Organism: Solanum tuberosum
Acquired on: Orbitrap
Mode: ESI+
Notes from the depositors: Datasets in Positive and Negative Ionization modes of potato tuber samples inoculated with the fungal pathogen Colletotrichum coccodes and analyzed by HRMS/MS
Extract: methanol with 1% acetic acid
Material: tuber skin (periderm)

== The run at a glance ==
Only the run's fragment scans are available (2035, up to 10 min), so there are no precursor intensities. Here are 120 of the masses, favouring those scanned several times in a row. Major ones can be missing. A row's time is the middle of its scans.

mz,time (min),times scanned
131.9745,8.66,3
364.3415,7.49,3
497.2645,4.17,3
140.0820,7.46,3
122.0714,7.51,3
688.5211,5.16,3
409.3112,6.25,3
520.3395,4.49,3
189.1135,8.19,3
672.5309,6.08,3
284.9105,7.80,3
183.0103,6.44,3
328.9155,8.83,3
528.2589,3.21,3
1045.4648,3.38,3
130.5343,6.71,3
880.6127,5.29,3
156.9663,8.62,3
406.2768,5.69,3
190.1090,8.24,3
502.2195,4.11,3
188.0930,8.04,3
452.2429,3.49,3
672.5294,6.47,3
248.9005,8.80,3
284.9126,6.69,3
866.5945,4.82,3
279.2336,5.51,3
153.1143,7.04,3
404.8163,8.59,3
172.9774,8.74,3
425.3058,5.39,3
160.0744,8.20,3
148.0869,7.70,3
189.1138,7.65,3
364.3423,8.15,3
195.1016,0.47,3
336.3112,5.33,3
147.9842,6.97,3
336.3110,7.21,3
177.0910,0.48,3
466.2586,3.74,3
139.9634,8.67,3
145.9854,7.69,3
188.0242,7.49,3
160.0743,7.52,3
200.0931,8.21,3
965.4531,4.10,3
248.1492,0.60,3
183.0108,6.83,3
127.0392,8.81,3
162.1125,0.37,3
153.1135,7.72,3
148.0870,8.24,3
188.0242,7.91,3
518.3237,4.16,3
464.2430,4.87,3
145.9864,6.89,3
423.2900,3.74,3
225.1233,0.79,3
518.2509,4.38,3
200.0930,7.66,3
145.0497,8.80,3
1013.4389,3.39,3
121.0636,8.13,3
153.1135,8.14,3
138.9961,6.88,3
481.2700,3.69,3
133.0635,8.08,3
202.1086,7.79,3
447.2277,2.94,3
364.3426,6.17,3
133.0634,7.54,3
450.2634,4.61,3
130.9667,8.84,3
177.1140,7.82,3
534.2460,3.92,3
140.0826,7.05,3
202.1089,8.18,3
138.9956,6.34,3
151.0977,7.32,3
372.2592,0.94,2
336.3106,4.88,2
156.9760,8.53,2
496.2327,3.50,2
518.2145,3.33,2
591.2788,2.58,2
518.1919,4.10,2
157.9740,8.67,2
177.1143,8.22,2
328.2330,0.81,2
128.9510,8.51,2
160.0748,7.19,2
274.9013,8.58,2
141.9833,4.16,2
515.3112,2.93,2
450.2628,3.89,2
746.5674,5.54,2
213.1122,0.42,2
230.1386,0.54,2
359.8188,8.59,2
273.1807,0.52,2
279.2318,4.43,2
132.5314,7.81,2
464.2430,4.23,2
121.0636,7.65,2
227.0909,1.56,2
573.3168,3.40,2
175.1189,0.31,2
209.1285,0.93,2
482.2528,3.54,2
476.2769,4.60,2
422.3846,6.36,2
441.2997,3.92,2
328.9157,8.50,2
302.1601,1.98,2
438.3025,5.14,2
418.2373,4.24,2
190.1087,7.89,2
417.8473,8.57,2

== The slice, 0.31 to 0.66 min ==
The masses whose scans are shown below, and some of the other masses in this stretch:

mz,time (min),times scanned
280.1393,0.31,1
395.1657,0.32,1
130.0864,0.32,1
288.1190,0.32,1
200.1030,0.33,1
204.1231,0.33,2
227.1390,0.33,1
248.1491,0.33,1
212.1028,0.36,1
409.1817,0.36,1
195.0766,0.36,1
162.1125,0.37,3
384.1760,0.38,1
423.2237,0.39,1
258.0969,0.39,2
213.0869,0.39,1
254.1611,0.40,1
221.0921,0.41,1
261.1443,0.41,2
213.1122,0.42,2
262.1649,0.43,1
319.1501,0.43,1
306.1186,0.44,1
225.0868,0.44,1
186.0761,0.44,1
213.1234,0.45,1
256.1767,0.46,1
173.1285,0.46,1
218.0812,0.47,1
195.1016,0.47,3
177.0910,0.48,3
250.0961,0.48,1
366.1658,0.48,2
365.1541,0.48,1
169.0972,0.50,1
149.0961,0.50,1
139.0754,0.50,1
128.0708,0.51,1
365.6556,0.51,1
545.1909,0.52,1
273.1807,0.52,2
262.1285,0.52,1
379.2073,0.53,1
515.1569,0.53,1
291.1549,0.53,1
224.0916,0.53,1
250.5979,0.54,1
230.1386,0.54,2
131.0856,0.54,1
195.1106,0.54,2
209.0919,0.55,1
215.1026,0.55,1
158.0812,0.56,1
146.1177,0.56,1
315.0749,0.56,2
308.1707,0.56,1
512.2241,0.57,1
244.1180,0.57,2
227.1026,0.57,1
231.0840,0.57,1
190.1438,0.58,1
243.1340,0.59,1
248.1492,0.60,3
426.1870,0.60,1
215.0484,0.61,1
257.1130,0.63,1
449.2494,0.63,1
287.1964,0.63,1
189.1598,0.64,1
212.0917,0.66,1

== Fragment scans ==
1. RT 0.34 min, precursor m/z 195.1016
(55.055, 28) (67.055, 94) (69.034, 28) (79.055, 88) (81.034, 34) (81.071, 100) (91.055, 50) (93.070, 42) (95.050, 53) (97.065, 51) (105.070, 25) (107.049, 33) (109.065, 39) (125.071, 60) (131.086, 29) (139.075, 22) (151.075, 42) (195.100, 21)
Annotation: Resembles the [M+H]+ spectrum of Perillaldehyde (C=C(C)C1CC=C(C=O)CC1, m/z 151.1117); the precursor differs by +CO2. Likely C11H14O3, observed as [M+H]+. The link is tentative.
Peak formulas, by exact mass: 151.075: C9H11O2+ (C2H4O lost); 139.075: C8H11O2+ (C3H4O lost); 131.086: C10H11+ (CH2O2 + H2O lost); 109.065: C7H9O+ (C4H6O2 lost); 107.049: C7H7O+ (C4H8O2 lost); 105.070: C8H9+ (C3H6O3 lost); 97.065: C6H9O+ (C5H6O2 lost); 95.050: C6H7O+; 93.070: C7H9+; 91.055: C7H7+; 81.071: C6H9+; 81.034: C5H5O+; 79.055: C6H7+; 69.034: C4H5O+; 67.055: C5H7+; 55.055: C4H7+

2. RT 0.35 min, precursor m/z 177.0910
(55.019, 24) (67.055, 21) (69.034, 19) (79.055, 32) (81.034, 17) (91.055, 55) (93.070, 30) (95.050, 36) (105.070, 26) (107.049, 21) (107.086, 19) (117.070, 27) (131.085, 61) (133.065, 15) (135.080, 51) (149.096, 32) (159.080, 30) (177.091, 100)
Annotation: Appears at about the same time as scan 1, and together they fit one molecule, C11H14O3, as [M+H]+ there and [M+H-H2O]+ here. That would make the ion C11H13O2+.
Peak formulas, by exact mass: 177.091: C11H13O2+ (precursor); 159.080: C11H11O+ (H2O lost); 149.096: C10H13O+ (CO lost); 135.080: C9H11O+ (C2H2O lost); 133.065: C9H9O+ (C2H4O lost); 131.085: C10H11+ (CH2O2 lost); 117.070: C9H9+ (C2H4O2 lost); 107.086: C8H11+ (C3H2O2 lost); 107.049: C7H7O+ (C4H6O lost); 105.070: C8H9+ (C3H4O2 lost); 95.050: C6H7O+ (C5H6O lost); 93.070: C7H9+ (C4H4O2 lost); 91.055: C7H7+ (C4H6O2 lost); 81.034: C5H5O+ (C6H8O lost); 79.055: C6H7+ (C5H6O2 lost); 69.034: C4H5O+; 67.055: C5H7+; 55.019: C3H3O+

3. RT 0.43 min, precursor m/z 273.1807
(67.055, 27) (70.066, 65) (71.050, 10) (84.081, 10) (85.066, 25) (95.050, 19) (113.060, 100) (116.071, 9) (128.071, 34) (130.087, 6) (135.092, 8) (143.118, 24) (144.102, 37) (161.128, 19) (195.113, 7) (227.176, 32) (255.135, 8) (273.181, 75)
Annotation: Likely formula C13H24N2O4 ([M+H]+, ion C13H25N2O4+). (p = 0.80). Likely class: Carboxylic acids and derivatives.
Peak formulas, by exact mass: 273.181: C13H25N2O4+ (precursor); 227.176: C12H23N2O2+ (CH2O2 lost); 195.113: C10H15N2O2+; 161.128: C7H17N2O2+; 144.102: C7H14NO2+; 143.118: C7H15N2O+; 135.092: C8H11N2+; 130.087: C6H12NO2+; 128.071: C6H10NO2+; 116.071: C5H10NO2+; 113.060: C6H9O2+; 95.050: C6H7O+; 85.066: C5H9O+; 84.081: C5H10N+; 71.050: C4H7O+; 70.066: C4H8N+; 67.055: C5H7+
Possible structures for C13H24N2O4 [M+H]+ (probability): 19% CC(=CC(=O)NCCCC(C(=O)O)N(C)C)CCO (in silico); 81% none of these

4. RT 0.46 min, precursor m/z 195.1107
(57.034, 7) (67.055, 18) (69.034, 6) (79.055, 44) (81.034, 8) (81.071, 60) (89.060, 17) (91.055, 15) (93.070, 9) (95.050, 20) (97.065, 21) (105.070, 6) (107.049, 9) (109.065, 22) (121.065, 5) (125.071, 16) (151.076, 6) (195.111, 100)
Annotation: [M+Na]+ of C8H16N2O2, probably N-(4-acetamidobutyl)acetamide, CC(=O)NCCCCNC(C)=O. (p = 0.71). Likely class: Carboxylic acids and derivatives. This ion alone may not settle the call.
Peak formulas, by exact mass: 195.111: C8H16N2NaO2+ (precursor); 125.071: C6H9N2O+; 121.065: C8H9O+; 109.065: C7H9O+; 107.049: C7H7O+; 105.070: C8H9+; 97.065: C6H9O+ (C2H7N2NaO lost); 95.050: C6H7O+; 93.070: C7H9+; 91.055: C7H7+; 81.071: C6H9+; 81.034: C5H5O+; 79.055: C6H7+; 69.034: C4H5O+; 67.055: C5H7+; 57.034: C3H5O+

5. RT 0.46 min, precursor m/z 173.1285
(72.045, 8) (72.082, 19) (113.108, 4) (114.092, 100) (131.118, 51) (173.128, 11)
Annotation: Appears at about the same time as scan 4, and together they fit one molecule, C8H16N2O2, as [M+Na]+ there and [M+H]+ here. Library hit: N-(4-acetamidobutyl)acetamide; C8H16N2O2; [M+H]+; CC(=O)NCCCCNC(C)=O.
Peak formulas, by exact mass: 173.128: C8H17N2O2+ (precursor); 131.118: C6H15N2O+ (C2H2O lost); 114.092: C6H12NO+ (*CCCCNC(C)=O); 113.108: C6H13N2+ (C2H4O2 lost); 72.082: C4H10N+; 72.045: C3H6NO+

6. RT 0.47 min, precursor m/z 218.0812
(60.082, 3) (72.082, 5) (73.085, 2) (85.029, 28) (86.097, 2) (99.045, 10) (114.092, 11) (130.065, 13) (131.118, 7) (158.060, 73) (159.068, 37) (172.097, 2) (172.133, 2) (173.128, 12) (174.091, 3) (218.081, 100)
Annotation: Ion formula C12H12NO3+; adduct and structure open. (p = 0.99).
Peak formulas, by exact mass: 218.081: C12H12NO3+ (precursor); 174.091: C11H12NO+ (CO2 lost); 159.068: C10H9NO+•; 158.060: C10H8NO+ (C2H4O2 lost); 130.065: C9H8N+ (C3H4O3 lost); 99.045: C5H7O2+; 85.029: C4H5O2+

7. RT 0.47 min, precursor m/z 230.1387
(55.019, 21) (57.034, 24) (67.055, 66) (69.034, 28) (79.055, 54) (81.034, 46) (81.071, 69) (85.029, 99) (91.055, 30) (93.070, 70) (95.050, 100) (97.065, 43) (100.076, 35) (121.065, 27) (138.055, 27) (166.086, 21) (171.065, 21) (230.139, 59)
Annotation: acylcarnitine; CAR 4:1; C11H19NO4; [M+H]+. The chain is known only by its carbons and double bonds.
Peak formulas, by exact mass: 230.139: C11H20NO4+ (precursor); 171.065: C8H11O4+ (C3H9N lost); 166.086: C9H12NO2+; 121.065: C8H9O+; 100.076: C5H10NO+; 97.065: C6H9O+; 95.050: C6H7O+; 93.070: C7H9+; 91.055: C7H7+; 85.029: C4H5O2+; 81.071: C6H9+; 81.034: C5H5O+; 79.055: C6H7+; 69.034: C4H5O+; 67.055: C5H7+; 57.034: C3H5O+; 55.019: C3H3O+

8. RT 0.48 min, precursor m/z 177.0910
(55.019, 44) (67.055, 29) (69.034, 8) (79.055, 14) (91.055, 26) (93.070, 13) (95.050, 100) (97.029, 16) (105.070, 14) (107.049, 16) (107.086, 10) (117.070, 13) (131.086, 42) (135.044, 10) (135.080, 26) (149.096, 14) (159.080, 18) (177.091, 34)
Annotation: Comes out with scan 1, and together they fit one molecule, C11H14O3, as [M+H]+ there and [M+H-H2O]+ here. So this ion is probably C11H13O2+.
Peak formulas, by exact mass: 177.091: C11H13O2+ (precursor); 159.080: C11H11O+ (H2O lost); 149.096: C10H13O+ (CO lost); 135.080: C9H11O+ (C2H2O lost); 135.044: C8H7O2+ (C3H6 lost); 131.086: C10H11+ (CH2O2 lost); 117.070: C9H9+ (C2H4O2 lost); 107.086: C8H11+ (C3H2O2 lost); 107.049: C7H7O+ (C4H6O lost); 105.070: C8H9+ (C3H4O2 lost); 97.029: C5H5O2+ (C6H8 lost); 95.050: C6H7O+ (C5H6O lost); 93.070: C7H9+ (C4H4O2 lost); 91.055: C7H7+ (C4H6O2 lost); 79.055: C6H7+ (C5H6O2 lost); 69.034: C4H5O+; 67.055: C5H7+; 55.019: C3H3O+

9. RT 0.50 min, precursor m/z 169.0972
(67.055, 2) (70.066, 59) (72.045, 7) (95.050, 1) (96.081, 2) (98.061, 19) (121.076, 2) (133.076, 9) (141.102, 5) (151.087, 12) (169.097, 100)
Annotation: Ion formula C8H13N2O2+; adduct and structure open. (p = 1.00).
Peak formulas, by exact mass: 169.097: C8H13N2O2+ (precursor); 151.087: C8H11N2O+ (H2O lost); 141.102: C7H13N2O+ (CO lost); 133.076: C8H9N2+ (2 H2O lost); 98.061: C5H8NO+ (C3H5NO lost); 72.045: C3H6NO+ (C5H7NO lost); 70.066: C4H8N+ (C4H5NO2 lost)

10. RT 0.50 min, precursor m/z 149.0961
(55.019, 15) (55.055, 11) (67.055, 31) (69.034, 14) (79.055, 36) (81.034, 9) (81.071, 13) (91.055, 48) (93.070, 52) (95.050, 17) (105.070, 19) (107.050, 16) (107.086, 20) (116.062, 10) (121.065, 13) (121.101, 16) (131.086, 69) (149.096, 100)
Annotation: Ion formula C10H13O+; adduct and structure open. (p = 1.00).
Peak formulas, by exact mass: 149.096: C10H13O+ (precursor); 131.086: C10H11+ (H2O lost); 121.101: C9H13+ (CO lost); 121.065: C8H9O+ (C2H4 lost); 116.062: C9H8+•; 107.086: C8H11+ (C2H2O lost); 107.050: C7H7O+ (C3H6 lost); 105.070: C8H9+ (C2H4O lost); 95.050: C6H7O+ (C4H6 lost); 93.070: C7H9+ (C3H4O lost); 91.055: C7H7+ (C3H6O lost); 81.071: C6H9+ (C4H4O lost); 81.034: C5H5O+ (C5H8 lost); 79.055: C6H7+ (C4H6O lost); 69.034: C4H5O+ (C6H8 lost); 67.055: C5H7+ (C5H6O lost); 55.055: C4H7+ (C6H6O lost); 55.019: C3H3O+ (C7H10 lost)

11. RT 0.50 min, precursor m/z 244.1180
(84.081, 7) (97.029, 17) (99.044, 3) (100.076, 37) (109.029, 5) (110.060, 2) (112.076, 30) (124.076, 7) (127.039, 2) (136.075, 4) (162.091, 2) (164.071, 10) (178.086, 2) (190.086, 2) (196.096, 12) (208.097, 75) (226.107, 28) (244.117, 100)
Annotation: Ion formula C11H18NO5+; adduct and structure open. (p = 0.99).
Peak formulas, by exact mass: 244.117: C11H18NO5+ (precursor); 226.107: C11H16NO4+ (H2O lost); 208.097: C11H14NO3+ (2 H2O lost); 196.096: C10H14NO3+ (CH4O2 lost); 164.071: C9H10NO2+; 136.075: C8H10NO+; 124.076: C7H10NO+; 112.076: C6H10NO+; 109.029: C6H5O2+; 100.076: C5H10NO+; 99.044: C5H7O2+; 97.029: C5H5O2+; 84.081: C5H10N+

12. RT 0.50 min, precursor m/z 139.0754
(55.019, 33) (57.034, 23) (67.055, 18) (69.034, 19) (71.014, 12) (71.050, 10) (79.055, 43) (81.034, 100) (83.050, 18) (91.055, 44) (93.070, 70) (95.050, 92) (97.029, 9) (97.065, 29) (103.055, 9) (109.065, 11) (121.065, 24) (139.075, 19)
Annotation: Ion formula C8H11O2+; adduct and structure open. (p = 1.00).
Peak formulas, by exact mass: 139.075: C8H11O2+ (precursor); 121.065: C8H9O+ (H2O lost); 109.065: C7H9O+ (CH2O lost); 103.055: C8H7+ (2 H2O lost); 97.065: C6H9O+ (C2H2O lost); 97.029: C5H5O2+ (C3H6 lost); 95.050: C6H7O+ (C2H4O lost); 93.070: C7H9+ (CH2O2 lost); 91.055: C7H7+ (CH4O2 lost); 83.050: C5H7O+ (C3H4O lost); 81.034: C5H5O+ (C3H6O lost); 79.055: C6H7+ (C2H4O2 lost); 71.050: C4H7O+ (C4H4O lost); 71.014: C3H3O2+ (C5H8 lost); 69.034: C4H5O+ (C4H6O lost); 67.055: C5H7+ (C3H4O2 lost); 57.034: C3H5O+ (C5H6O lost); 55.019: C3H3O+ (C5H8O lost)

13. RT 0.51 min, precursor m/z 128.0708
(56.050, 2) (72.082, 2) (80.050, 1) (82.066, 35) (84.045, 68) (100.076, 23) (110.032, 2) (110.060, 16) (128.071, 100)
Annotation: Ion formula C6H10NO2+; adduct and structure open. (p = 1.00).
Peak formulas, by exact mass: 128.071: C6H10NO2+ (precursor); 110.060: C6H8NO+ (H2O lost); 100.076: C5H10NO+ (CO lost); 84.045: C4H6NO+ (C2H4O lost); 82.066: C5H8N+ (CH2O2 lost)

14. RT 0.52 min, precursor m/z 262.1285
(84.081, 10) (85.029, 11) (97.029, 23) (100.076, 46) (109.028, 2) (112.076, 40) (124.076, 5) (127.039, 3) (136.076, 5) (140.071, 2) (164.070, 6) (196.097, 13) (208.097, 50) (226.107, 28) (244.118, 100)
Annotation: Likely formula C11H19NO6 ([M+H]+, ion C11H20NO6+). (p = 0.98). Likely class: Organooxygen compounds.
Peak formulas, by exact mass: 244.118: C11H18NO5+ (H2O lost); 226.107: C11H16NO4+ (2 H2O lost); 208.097: C11H14NO3+ (3 H2O lost); 196.097: C10H14NO3+; 164.070: C9H10NO2+; 136.076: C8H10NO+; 124.076: C7H10NO+; 112.076: C6H10NO+; 100.076: C5H10NO+; 97.029: C5H5O2+; 85.029: C4H5O2+; 84.081: C5H10N+
Possible structures for C11H19NO6 [M+H]+ (probability): 12% O=C1CCCCN1CC1(O)OC(CO)C(O)C1O (in silico); 7% CC1CCC(=O)N1CC1(O)OCC(O)C(O)C1O; 5% O=C1CCCCN1CC1(O)OCC(O)C(O)C1O (in silico); 5% O=C1CCCCN1C1OC(CO)C(O)C(O)C1O; 71% none of these

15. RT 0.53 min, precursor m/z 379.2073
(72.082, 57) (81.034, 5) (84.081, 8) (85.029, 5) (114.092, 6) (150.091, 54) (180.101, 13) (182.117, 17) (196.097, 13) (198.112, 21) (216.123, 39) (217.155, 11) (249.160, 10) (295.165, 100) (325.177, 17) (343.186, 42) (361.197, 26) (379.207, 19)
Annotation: Likely formula C16H30N2O8 ([M+H]+, ion C16H31N2O8+). (p = 0.96). Likely class: Carboxylic acids and derivatives.
Peak formulas, by exact mass: 379.207: C16H31N2O8+ (precursor); 361.197: C16H29N2O7+ (H2O lost); 343.186: C16H27N2O6+ (2 H2O lost); 325.177: C16H25N2O5+ (3 H2O lost); 295.165: C15H23N2O4+; 249.160: C14H21N2O2+; 217.155: C10H21N2O3+; 216.123: C10H18NO4+; 198.112: C10H16NO3+; 196.097: C10H14NO3+; 182.117: C10H16NO2+; 180.101: C10H14NO2+; 150.091: C9H12NO+; 114.092: C6H12NO+; 85.029: C4H5O2+; 84.081: C5H10N+; 81.034: C5H5O+; 72.082: C4H10N+
Possible structures for C16H30N2O8 [M+H]+ (probability): 15% CC(C)C(NC(=O)C(NCC(=O)C(O)C(O)C(O)CO)C(C)C)C(=O)O (in silico); 4% CC(C)C(NC(=O)C(NCC1(O)OCC(O)C(O)C1O)C(C)C)C(=O)O (in silico); 81% none of these

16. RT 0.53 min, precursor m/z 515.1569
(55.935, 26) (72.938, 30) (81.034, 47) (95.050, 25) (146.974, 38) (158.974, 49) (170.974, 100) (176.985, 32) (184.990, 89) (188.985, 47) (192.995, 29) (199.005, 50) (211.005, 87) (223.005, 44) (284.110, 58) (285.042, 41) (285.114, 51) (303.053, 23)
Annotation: Fragments with one fitting formula: 95.050 C6H7O+, 81.034 C5H5O+.

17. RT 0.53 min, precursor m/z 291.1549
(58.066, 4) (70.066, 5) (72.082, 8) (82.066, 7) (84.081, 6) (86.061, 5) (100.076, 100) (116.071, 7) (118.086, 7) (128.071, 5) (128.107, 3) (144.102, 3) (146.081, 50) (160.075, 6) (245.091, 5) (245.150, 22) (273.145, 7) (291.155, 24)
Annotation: Likely formula C12H22N2O6 ([M+H]+, ion C12H23N2O6+). (p = 0.99). Likely class: Carboxylic acids and derivatives.
Peak formulas, by exact mass: 291.155: C12H23N2O6+ (precursor); 273.145: C12H21N2O5+ (H2O lost); 245.150: C11H21N2O4+ (CH2O2 lost); 160.075: C10H10NO+; 146.081: C6H12NO3+; 128.071: C6H10NO2+; 118.086: C5H12NO2+; 116.071: C5H10NO2+; 100.076: C5H10NO+; 86.061: C4H8NO+; 84.081: C5H10N+; 82.066: C5H8N+; 72.082: C4H10N+; 70.066: C4H8N+

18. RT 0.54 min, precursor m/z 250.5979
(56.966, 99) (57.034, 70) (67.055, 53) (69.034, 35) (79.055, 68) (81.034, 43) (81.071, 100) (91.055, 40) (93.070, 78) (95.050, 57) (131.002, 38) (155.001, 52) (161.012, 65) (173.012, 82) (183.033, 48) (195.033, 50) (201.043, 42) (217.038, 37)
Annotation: Unknown.

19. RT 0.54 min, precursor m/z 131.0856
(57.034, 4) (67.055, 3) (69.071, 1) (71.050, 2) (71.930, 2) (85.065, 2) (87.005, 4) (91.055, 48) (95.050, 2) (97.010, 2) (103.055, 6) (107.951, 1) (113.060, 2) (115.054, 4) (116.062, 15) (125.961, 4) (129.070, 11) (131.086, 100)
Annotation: Ion formula C10H11+; adduct and structure open. (p = 0.94).
Peak formulas, by exact mass: 131.086: C10H11+ (precursor); 116.062: C9H8+•; 115.054: C9H7+ (CH4 lost); 103.055: C8H7+ (C2H4 lost); 91.055: C7H7+ (C3H4 lost); 67.055: C5H7+ (C5H4 lost)

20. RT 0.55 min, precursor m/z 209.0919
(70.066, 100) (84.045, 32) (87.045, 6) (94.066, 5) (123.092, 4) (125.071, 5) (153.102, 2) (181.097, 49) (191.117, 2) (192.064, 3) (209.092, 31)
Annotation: Ion formula C10H13N2O3+; adduct and structure open. (p = 1.00).
Peak formulas, by exact mass: 209.092: C10H13N2O3+ (precursor); 181.097: C9H13N2O2+ (CO lost); 125.071: C6H9N2O+ (C4H4O2 lost); 94.066: C6H8N+; 87.045: C4H7O2+; 84.045: C4H6NO+; 70.066: C4H8N+

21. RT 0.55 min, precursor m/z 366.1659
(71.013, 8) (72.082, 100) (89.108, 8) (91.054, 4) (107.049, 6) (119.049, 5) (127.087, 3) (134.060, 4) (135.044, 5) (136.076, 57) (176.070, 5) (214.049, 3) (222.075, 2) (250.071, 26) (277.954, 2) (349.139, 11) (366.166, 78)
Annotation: Ion formula C17H24N3O6+; adduct and structure open. (p = 0.97). Likely class: Carboxylic acids and derivatives.
Peak formulas, by exact mass: 366.166: C17H24N3O6+ (precursor); 349.139: C17H21N2O6+ (NH3 lost); 250.071: C12H12NO5+; 176.070: C10H10NO2+; 136.076: C8H10NO+; 135.044: C8H7O2+; 119.049: C8H7O+; 107.049: C7H7O+; 89.108: C4H13N2+; 72.082: C4H10N+; 71.013: C3H3O2+

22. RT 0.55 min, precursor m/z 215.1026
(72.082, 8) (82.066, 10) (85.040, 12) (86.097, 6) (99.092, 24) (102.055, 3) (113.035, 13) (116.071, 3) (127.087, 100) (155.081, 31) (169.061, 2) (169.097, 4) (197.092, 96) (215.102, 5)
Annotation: Likely formula C9H14N2O4 ([M+H]+, ion C9H15N2O4+). (p = 1.00). Likely class: Carboxylic acids and derivatives.
Peak formulas, by exact mass: 215.102: C9H15N2O4+ (precursor); 197.092: C9H13N2O3+ (H2O lost); 155.081: C7H11N2O2+ (C2H4O2 lost); 127.087: C6H11N2O+ (C3H4O3 lost); 113.035: C4H5N2O2+; 99.092: C5H11N2+; 86.097: C5H12N+; 85.040: C3H5N2O+; 82.066: C5H8N+; 72.082: C4H10N+
Possible structures for C9H14N2O4 [M+H]+ (probability): 10% Cairomycin A, CC(C)C1NC(=O)C(CC(=O)O)NC1=O; 90% none of these

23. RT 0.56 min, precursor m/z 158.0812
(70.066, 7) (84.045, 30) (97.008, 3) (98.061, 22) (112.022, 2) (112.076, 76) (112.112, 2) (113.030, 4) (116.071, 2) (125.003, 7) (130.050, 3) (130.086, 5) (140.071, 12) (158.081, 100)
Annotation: Ion formula C7H12NO3+; adduct and structure open. (p = 1.00). Likely class: Carboxylic acids and derivatives.
Peak formulas, by exact mass: 158.081: C7H12NO3+ (precursor); 140.071: C7H10NO2+ (H2O lost); 130.086: C6H12NO2+ (CO lost); 112.076: C6H10NO+ (CH2O2 lost); 98.061: C5H8NO+ (C2H4O2 lost); 84.045: C4H6NO+ (C3H6O2 lost); 70.066: C4H8N+ (C3H4O3 lost)
Possible structures (probability): 10% 2-(ethylamino)pentanedioic acid, CCNC(CCC(=O)O)C(=O)O as [M+H-H2O]+; 6% 1-ethyl-5-oxopyrrolidine-2-carboxylic acid, CCN1C(=O)CCC1C(=O)O as [M+H]+; 84% none of these

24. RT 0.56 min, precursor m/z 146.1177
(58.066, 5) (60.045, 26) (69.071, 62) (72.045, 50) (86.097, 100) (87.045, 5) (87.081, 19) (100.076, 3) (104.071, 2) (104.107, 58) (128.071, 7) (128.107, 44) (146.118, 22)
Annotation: Ion formula C7H16NO2+; adduct and structure open. (p = 1.00).
Peak formulas, by exact mass: 146.118: C7H16NO2+ (precursor); 128.107: C7H14NO+ (H2O lost); 104.107: C5H14NO+ (C2H2O lost); 87.081: C5H11O+ (C2H5NO lost); 87.045: C4H7O2+ (C3H9N lost); 86.097: C5H12N+ (C2H4O2 lost); 72.045: C3H6NO+ (C4H10O lost); 69.071: C5H9+ (C2H7NO2 lost); 60.045: C2H6NO+ (C5H10O lost); 58.066: C3H8N+ (C4H8O2 lost)

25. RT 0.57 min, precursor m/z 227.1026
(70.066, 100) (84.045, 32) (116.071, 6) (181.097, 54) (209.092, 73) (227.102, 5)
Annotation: [M+H]+ of C10H14N2O4; a weak lead is Cyclo(Pro-Glu), O=C(O)CCC1NC(=O)C2CCCN2C1=O or something close to it. (p = 0.63). Likely class: Carboxylic acids and derivatives.
Peak formulas, by exact mass: 227.102: C10H15N2O4+ (precursor); 209.092: C10H13N2O3+ (H2O lost); 181.097: C9H13N2O2+ (CH2O2 lost); 116.071: C5H10NO2+; 84.045: C4H6NO+; 70.066: C4H8N+

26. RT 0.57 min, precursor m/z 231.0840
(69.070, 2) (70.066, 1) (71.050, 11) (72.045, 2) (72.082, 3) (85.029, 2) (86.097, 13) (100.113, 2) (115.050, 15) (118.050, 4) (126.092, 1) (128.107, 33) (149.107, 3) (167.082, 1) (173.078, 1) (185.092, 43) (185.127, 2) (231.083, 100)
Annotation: Fragments with one fitting formula: 115.050 C4H7N2O2+, 72.045 C3H6NO+, 71.050 C4H7O+.

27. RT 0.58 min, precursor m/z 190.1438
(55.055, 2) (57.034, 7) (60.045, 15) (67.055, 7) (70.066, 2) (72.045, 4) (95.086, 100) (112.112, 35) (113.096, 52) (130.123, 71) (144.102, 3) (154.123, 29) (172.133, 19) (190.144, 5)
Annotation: Ion formula C9H20NO3+; adduct and structure open. (p = 1.00).
Peak formulas, by exact mass: 190.144: C9H20NO3+ (precursor); 172.133: C9H18NO2+ (H2O lost); 154.123: C9H16NO+ (2 H2O lost); 130.123: C7H16NO+ (C2H4O2 lost); 113.096: C7H13O+ (C2H7NO2 lost); 112.112: C7H14N+ (C2H6O3 lost); 95.086: C7H11+; 72.045: C3H6NO+; 67.055: C5H7+; 60.045: C2H6NO+; 57.034: C3H5O+

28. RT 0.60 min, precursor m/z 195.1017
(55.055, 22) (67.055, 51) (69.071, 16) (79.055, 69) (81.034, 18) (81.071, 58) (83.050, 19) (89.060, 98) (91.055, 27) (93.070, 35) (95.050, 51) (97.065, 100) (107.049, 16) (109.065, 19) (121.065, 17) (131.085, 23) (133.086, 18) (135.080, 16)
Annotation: Ion formula C11H15O3+; adduct and structure open. (p = 1.00).
Peak formulas, by exact mass: 135.080: C9H11O+ (C2H4O2 lost); 131.085: C10H11+ (CH2O2 + H2O lost); 121.065: C8H9O+ (C3H6O2 lost); 109.065: C7H9O+ (C4H6O2 lost); 107.049: C7H7O+ (C4H8O2 lost); 97.065: C6H9O+ (C5H6O2 lost); 95.050: C6H7O+; 93.070: C7H9+; 91.055: C7H7+; 83.050: C5H7O+; 81.071: C6H9+; 81.034: C5H5O+; 79.055: C6H7+; 69.071: C5H9+; 67.055: C5H7+; 55.055: C4H7+

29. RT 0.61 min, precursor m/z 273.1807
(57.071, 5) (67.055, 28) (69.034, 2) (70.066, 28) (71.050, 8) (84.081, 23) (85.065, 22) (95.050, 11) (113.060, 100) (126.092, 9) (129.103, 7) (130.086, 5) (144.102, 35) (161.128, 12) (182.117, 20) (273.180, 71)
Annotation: Likely formula C13H24N2O4 ([M+H]+, ion C13H25N2O4+). (p = 0.80). Likely class: Carboxylic acids and derivatives.
Peak formulas, by exact mass: 273.180: C13H25N2O4+ (precursor); 182.117: C10H16NO2+ (C3H9NO2 lost); 161.128: C7H17N2O2+; 144.102: C7H14NO2+; 130.086: C6H12NO2+; 129.103: C6H13N2O+; 126.092: C7H12NO+; 113.060: C6H9O2+; 95.050: C6H7O+; 85.065: C5H9O+; 84.081: C5H10N+; 71.050: C4H7O+; 70.066: C4H8N+; 67.055: C5H7+; 57.071: C4H9+
Possible structures for C13H24N2O4 [M+H]+ (probability): 19% CC(=CC(=O)NCCCC(C(=O)O)N(C)C)CCO (in silico); 81% none of these

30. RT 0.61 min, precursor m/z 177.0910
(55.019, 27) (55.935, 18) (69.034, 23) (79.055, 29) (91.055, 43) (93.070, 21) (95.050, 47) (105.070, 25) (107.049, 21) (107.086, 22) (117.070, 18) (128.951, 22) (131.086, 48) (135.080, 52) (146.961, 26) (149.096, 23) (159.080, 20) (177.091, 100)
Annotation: This mass peaks at the same time as that of scan 1, and the two masses fit one molecule, C11H14O3, as [M+H]+ there and [M+H-H2O]+ here. The ion is then C11H13O2+.
Peak formulas, by exact mass: 177.091: C11H13O2+ (precursor); 159.080: C11H11O+ (H2O lost); 149.096: C10H13O+ (CO lost); 135.080: C9H11O+ (C2H2O lost); 131.086: C10H11+ (CH2O2 lost); 117.070: C9H9+ (C2H4O2 lost); 107.086: C8H11+ (C3H2O2 lost); 107.049: C7H7O+ (C4H6O lost); 105.070: C8H9+ (C3H4O2 lost); 95.050: C6H7O+ (C5H6O lost); 93.070: C7H9+ (C4H4O2 lost); 91.055: C7H7+ (C4H6O2 lost); 79.055: C6H7+ (C5H6O2 lost); 69.034: C4H5O+; 55.019: C3H3O+

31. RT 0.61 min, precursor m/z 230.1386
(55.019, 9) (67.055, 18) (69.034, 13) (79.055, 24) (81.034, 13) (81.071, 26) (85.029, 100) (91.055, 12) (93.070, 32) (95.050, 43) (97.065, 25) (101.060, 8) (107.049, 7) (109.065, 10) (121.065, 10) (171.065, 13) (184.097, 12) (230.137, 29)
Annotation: acylcarnitine; CAR 4:1; C11H19NO4; [M+H]+.
Peak formulas, by exact mass: 230.137: C11H20NO4+ (precursor); 184.097: C9H14NO3+ (C2H6O lost); 171.065: C8H11O4+ (C3H9N lost); 121.065: C8H9O+; 109.065: C7H9O+; 107.049: C7H7O+; 101.060: C5H9O2+; 97.065: C6H9O+; 95.050: C6H7O+; 93.070: C7H9+; 91.055: C7H7+; 85.029: C4H5O2+; 81.071: C6H9+; 81.034: C5H5O+; 79.055: C6H7+; 69.034: C4H5O+; 67.055: C5H7+; 55.019: C3H3O+

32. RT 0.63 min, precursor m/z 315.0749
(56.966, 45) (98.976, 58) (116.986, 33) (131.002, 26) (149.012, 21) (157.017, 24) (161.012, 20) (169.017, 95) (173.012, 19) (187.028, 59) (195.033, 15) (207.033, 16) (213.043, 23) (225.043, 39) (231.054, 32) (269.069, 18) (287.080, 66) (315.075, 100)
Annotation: Probably not a sample metabolite as such: calcium adduct ion, CaC13H18NO4Na+. (p = 0.67)

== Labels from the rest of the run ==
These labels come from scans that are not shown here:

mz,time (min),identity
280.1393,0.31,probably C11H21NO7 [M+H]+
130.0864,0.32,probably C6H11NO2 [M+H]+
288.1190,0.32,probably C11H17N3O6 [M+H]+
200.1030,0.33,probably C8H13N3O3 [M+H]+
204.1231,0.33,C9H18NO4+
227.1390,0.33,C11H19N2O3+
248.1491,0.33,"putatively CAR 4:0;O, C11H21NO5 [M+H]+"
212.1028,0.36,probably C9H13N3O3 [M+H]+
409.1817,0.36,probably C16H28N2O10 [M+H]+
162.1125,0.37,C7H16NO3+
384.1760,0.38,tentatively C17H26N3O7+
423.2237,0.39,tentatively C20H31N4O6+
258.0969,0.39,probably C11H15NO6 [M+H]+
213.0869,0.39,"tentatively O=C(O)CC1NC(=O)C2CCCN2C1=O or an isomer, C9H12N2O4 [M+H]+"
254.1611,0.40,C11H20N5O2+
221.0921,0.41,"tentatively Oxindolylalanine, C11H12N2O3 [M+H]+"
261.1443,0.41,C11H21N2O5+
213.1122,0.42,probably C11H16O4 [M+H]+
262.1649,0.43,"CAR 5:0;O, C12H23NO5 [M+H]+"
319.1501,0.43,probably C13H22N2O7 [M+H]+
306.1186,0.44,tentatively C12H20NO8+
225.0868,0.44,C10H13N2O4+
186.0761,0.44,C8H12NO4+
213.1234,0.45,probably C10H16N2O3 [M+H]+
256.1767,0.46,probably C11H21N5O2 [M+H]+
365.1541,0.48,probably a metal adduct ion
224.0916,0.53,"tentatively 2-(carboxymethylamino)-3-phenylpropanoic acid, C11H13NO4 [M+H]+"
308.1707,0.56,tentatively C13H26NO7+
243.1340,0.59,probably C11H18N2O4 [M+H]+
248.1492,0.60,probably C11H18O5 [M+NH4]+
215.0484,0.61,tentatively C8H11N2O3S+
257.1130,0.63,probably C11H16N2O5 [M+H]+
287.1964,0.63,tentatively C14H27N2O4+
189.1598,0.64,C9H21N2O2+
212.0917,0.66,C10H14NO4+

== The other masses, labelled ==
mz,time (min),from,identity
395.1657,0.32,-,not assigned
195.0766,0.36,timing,probably [M+H-NH3]+ of the molecule that gives 212.1028 (C9H13N3O3)
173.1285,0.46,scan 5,"putatively N-(4-acetamidobutyl)acetamide, C8H16N2O2 [M+H]+"
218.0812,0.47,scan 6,C12H12NO3+
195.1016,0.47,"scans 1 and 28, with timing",probably [M+H-H2O]+ of the molecule that gives 213.1122 (C11H16O4)
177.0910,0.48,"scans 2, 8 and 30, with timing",probably [M+H-2H2O]+ of the molecule that gives 213.1122 (C11H16O4)
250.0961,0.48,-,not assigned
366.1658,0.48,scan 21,C17H24N3O6+
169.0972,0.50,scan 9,C8H13N2O2+
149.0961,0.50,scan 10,C10H13O+
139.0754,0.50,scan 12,C8H11O2+
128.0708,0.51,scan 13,C6H10NO2+
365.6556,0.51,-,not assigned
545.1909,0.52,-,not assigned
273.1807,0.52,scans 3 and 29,probably C13H24N2O4 [M+H]+
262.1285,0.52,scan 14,probably C11H19NO6 [M+H]+
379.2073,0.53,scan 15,probably C16H30N2O8 [M+H]+
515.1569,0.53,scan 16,not assigned
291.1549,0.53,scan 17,probably C12H22N2O6 [M+H]+
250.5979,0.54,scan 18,not assigned
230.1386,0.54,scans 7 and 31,"CAR 4:1, C11H19NO4 [M+H]+"
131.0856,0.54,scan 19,C10H11+
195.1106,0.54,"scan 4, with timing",probably [M+Na]+ of the molecule that gives 173.1285 (putatively N-(4-acetamidobutyl)acetamide)
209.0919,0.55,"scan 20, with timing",probably [M+H-H2O]+ of the molecule that gives 227.1026 (tentatively Cyclo(Pro-Glu) or an isomer)
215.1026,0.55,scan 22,probably C9H14N2O4 [M+H]+
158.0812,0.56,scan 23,C7H12NO3+
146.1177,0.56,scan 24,C7H16NO2+
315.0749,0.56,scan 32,probably a calcium adduct ion
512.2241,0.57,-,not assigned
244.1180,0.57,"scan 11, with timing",probably [M+H-H2O]+ of the molecule that gives 262.1285 (C11H19NO6)
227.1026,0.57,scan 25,"tentatively Cyclo(Pro-Glu) or an isomer, C10H14N2O4 [M+H]+"
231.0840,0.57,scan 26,not assigned
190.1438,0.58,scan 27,C9H20NO3+
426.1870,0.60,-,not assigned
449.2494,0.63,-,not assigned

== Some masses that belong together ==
- At 0.36 min, 2 masses probably come from one molecule, C9H13N3O3: 212.1028 [M+H]+ and 195.0766 [M+H-NH3]+.
- At 0.42 min, 3 masses probably come from one molecule, C11H16O4: 213.1122 [M+H]+, 195.1016 [M+H-H2O]+ and 177.0910 [M+H-2H2O]+.
- At 0.46 min, 2 masses probably come from one molecule, putatively N-(4-acetamidobutyl)acetamide (C8H16N2O2): 173.1285 [M+H]+ and 195.1106 [M+Na]+.
- At 0.52 min, 2 masses probably come from one molecule, C11H19NO6: 262.1285 [M+H]+ and 244.1180 [M+H-H2O]+.
- At 0.57 min, 2 masses probably come from one molecule, tentatively Cyclo(Pro-Glu) or an isomer (C10H14N2O4): 227.1026 [M+H]+ and 209.0919 [M+H-H2O]+.